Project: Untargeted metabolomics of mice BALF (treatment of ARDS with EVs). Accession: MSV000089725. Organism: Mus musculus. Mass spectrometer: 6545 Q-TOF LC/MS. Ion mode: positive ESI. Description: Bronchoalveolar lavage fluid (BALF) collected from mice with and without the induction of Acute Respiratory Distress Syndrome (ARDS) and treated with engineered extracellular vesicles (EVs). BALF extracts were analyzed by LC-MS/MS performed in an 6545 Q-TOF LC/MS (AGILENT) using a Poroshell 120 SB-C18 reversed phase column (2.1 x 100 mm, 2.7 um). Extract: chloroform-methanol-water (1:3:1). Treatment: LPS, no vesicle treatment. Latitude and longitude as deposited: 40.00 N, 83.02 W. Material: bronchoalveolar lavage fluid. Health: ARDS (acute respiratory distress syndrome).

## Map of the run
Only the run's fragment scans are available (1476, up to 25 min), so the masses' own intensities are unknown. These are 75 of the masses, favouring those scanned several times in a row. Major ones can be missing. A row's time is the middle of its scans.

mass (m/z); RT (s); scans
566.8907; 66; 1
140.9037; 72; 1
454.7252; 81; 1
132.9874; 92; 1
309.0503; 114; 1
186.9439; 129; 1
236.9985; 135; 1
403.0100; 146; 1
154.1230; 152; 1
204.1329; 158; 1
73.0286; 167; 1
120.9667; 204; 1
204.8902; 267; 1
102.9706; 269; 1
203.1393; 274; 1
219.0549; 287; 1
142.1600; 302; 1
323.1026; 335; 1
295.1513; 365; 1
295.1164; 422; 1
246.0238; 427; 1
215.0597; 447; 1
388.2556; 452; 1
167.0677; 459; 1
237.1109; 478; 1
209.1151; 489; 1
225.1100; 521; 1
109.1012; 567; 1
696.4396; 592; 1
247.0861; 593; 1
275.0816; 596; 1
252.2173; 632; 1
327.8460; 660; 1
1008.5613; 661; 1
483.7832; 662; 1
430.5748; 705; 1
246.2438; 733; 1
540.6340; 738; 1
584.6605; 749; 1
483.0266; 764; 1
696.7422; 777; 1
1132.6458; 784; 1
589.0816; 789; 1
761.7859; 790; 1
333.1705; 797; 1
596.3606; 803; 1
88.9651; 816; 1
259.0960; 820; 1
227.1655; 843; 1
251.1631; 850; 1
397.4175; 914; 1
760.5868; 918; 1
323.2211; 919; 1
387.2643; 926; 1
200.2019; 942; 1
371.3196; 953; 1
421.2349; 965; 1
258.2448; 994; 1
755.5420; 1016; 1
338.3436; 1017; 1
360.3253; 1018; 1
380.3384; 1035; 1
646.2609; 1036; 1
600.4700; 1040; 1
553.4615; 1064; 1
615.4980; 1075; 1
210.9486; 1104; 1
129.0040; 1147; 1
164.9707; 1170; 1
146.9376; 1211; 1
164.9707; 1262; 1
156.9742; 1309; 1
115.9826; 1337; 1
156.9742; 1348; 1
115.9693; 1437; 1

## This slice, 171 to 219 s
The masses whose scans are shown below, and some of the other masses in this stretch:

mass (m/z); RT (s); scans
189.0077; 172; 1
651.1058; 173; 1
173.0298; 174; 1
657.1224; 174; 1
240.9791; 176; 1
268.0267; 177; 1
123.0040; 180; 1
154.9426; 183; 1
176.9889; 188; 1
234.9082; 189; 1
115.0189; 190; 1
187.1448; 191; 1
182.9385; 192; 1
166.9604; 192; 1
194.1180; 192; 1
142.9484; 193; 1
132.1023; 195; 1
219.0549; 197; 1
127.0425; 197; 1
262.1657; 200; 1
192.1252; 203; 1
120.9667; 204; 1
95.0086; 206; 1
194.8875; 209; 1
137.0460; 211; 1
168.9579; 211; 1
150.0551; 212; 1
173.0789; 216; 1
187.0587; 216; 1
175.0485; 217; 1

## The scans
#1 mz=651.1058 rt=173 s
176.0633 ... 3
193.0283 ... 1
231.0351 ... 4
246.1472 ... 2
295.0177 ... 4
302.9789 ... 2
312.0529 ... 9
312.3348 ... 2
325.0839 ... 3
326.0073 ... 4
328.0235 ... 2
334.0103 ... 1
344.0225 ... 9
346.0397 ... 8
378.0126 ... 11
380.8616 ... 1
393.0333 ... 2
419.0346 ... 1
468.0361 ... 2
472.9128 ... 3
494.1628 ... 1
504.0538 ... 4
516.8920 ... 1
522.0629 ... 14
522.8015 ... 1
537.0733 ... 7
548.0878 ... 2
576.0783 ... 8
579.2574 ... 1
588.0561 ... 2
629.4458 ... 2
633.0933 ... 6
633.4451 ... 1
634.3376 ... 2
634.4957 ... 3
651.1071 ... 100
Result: Mass differences fit H2O to 633.0933, C5H7NO3 to 522.0629. Candidate ion formulas, none certain: C25H23N4O17+, score 0.12. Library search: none.

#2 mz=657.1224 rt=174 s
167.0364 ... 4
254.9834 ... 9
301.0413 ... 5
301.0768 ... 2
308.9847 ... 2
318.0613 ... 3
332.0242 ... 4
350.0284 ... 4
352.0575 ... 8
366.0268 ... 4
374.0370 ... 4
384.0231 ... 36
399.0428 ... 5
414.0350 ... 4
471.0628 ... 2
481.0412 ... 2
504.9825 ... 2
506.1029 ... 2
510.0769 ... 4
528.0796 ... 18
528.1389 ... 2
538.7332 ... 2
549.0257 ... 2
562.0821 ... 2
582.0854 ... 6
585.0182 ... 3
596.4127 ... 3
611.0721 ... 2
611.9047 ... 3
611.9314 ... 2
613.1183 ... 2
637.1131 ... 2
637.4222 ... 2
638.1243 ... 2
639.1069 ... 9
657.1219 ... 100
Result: Mass differences fit H2O to 639.1069, C2H5NO2 to 582.0854, C5H7NO3 to 528.0796. No confident formula. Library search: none.

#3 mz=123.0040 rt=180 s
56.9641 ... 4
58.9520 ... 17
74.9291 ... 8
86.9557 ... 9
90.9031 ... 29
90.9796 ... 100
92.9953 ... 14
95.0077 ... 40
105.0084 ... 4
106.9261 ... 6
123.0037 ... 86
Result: Likely inorganic or metal-containing ion. (p = 0.80)

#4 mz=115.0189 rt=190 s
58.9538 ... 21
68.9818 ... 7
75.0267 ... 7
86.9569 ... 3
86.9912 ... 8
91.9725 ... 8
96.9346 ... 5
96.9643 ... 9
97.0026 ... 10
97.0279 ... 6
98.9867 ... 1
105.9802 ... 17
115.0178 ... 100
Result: Likely inorganic or metal-containing ion. A better scan would help confirm this. (p = 0.65)

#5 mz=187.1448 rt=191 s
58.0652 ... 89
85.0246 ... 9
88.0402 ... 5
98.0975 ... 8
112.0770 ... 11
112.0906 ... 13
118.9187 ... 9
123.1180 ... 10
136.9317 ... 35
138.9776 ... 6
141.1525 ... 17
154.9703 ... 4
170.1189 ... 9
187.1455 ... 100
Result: [M+H]+ of C9H18N2O2; best candidate, uncertain: 2,2,6,6-tetramethyl-4-nitropiperidine, CC1(C)CC([N+](=O)[O-])CC(C)(C)N1. (p = 0.65). Likely class: Allyl-type 1,3-dipolar organic compounds.
Peak formulas, by exact mass: 58.0652 C3H8N+ loss of C6H11NO2; 88.0402 C3H6NO2+ loss of C6H13N; 98.0975 C6H12N+ loss of C3H7NO2; 112.0770 C6H10NO+ loss of C3H9NO; 170.1189 C9H16NO2+ loss of NH3; 187.1455 C9H19N2O2+ (precursor)
Structure candidates for C9H18N2O2 [M+H]+, most likely first: 2,2,6,6-tetramethyl-4-nitropiperidine, CC1(C)CC([N+](=O)[O-])CC(C)(C)N1 (0.65); (2,2,6,6-tetramethylpiperidin-4-yl) nitrite, CC1(C)CC(ON=O)CC(C)(C)N1 (0.04); other (0.31)

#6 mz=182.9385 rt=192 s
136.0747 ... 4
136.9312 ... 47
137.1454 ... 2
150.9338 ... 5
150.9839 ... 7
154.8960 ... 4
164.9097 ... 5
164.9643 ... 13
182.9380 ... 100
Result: Likely inorganic or metal-containing ion. (p = 0.80)

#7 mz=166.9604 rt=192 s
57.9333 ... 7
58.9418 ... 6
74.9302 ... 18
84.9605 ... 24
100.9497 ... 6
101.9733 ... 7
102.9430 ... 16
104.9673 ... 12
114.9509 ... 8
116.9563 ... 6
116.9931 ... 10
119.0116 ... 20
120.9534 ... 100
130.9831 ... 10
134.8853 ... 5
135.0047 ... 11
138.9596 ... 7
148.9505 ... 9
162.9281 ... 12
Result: Mass differences fit CH2O2 to 120.9534, CH2O2 + H2O to 102.9430. No confident formula. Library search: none.

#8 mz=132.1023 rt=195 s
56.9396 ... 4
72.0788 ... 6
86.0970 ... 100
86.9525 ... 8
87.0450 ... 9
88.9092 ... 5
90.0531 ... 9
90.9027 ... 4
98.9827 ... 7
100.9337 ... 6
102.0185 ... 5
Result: Likely formula C6H13NO2 ([M+H]+, ion C6H14NO2+). A better scan would help confirm this. (p = 0.90).
Peak formulas, by exact mass: 86.0970 C5H12N+ loss of CH2O2; 87.0450 C4H7O2+ loss of C2H7N
Structure candidates for C6H13NO2 [M+H]+, most likely first: Leucine, CC(C)CC(N)C(=O)O (0.06); Isoleucine, CCC(C)C(N)C(=O)O (0.05); 2-(propylamino)propanoic acid, CCCNC(C)C(=O)O (0.05); other (0.84)

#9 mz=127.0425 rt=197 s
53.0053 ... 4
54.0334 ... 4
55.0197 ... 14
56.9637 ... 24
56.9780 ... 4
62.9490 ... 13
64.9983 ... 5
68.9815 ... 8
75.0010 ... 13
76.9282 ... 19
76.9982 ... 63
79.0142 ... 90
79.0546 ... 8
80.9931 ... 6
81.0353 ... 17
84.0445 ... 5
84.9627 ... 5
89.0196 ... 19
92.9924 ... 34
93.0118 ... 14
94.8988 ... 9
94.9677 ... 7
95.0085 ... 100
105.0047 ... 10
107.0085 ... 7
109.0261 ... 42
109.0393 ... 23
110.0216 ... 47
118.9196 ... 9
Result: No confident formula. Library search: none.

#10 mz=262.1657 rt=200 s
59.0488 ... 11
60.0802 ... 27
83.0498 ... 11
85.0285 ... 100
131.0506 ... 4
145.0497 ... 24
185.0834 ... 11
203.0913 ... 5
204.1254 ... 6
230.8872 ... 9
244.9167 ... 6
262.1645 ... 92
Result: [M+H]+ of CAR 5:0;O, C12H23NO5 (rule-based lipid annotation).
Peak formulas, by exact mass: 59.0488 C3H7O+; 60.0802 C3H10N+; 83.0498 C5H7O+ loss of C7H17NO4; 85.0285 C4H5O2+ loss of C8H19NO3; 131.0506 C9H7O+; 145.0497 C6H9O4+ loss of C6H15NO; 203.0913 C9H15O5+ loss of C3H9N; 262.1645 C12H24NO5+ (precursor)

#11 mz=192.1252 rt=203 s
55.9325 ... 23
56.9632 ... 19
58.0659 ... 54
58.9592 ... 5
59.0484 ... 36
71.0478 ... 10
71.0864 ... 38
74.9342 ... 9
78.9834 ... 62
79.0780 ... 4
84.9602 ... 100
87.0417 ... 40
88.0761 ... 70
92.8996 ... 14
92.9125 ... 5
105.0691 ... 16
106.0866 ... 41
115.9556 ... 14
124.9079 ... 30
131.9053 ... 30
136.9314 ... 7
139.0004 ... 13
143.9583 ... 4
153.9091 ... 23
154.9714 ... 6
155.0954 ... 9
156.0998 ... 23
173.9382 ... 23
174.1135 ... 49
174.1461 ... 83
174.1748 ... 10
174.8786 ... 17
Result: Mass differences fit H2O to 174.1135. No confident formula. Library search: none.

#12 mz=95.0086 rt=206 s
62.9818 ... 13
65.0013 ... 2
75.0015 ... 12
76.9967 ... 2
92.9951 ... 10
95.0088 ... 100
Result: Mass differences fit H2O to 76.9967, HF to 75.0015, CH4O to 62.9818. No confident formula. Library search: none.

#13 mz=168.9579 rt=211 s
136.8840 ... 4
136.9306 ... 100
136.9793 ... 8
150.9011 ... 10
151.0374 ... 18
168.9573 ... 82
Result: Likely inorganic or metal-containing ion. A better scan would help confirm this. (p = 0.78)

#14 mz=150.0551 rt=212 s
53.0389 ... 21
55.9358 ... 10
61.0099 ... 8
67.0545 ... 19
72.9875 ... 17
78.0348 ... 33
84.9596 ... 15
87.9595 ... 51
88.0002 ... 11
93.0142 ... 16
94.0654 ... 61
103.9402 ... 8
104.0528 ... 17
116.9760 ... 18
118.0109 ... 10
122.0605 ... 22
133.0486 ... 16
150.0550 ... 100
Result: Likely formula C8H7NO2 ([M+H]+, ion C8H8NO2+).

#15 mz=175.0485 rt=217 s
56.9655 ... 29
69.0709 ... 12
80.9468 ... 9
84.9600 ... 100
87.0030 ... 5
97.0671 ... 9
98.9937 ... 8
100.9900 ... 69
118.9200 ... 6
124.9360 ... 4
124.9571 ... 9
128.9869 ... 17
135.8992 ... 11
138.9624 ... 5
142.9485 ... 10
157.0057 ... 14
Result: Tentative composition C7H8N2NaO2+. This ion alone may not settle the call. Some main peaks are unassigned, so the spectrum may be mixed.

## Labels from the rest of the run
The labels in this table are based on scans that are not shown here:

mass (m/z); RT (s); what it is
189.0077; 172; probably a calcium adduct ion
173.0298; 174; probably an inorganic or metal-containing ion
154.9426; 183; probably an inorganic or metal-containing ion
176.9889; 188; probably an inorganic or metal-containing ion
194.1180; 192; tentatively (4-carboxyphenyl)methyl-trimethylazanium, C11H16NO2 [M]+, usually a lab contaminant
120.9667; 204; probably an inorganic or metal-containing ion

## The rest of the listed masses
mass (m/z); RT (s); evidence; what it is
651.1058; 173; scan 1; unknown
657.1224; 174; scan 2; unknown
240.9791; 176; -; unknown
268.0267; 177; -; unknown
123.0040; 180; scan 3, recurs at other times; probably an inorganic or metal-containing ion (perhaps background, or a peak's tail)
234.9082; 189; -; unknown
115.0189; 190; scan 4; probably an inorganic or metal-containing ion
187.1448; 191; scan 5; tentatively 2,2,6,6-tetramethyl-4-nitropiperidine, C9H18N2O2 [M+H]+, usually a lab contaminant
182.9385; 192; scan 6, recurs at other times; probably an inorganic or metal-containing ion (perhaps background, or a peak's tail)
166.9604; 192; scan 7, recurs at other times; unknown (perhaps background, or a peak's tail)
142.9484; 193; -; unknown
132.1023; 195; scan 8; probably C6H13NO2 [M+H]+
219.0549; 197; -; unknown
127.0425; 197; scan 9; unknown
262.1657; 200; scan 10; CAR 5:0;O, C12H23NO5 [M+H]+
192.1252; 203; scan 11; unknown
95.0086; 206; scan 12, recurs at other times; unknown (perhaps background, or a peak's tail)
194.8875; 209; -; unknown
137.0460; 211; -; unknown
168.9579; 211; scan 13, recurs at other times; probably an inorganic or metal-containing ion (perhaps background, or a peak's tail)
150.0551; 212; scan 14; probably C8H7NO2 [M+H]+
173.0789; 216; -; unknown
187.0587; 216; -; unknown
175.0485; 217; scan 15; tentatively C7H8N2NaO2+ (the spectrum may be mixed)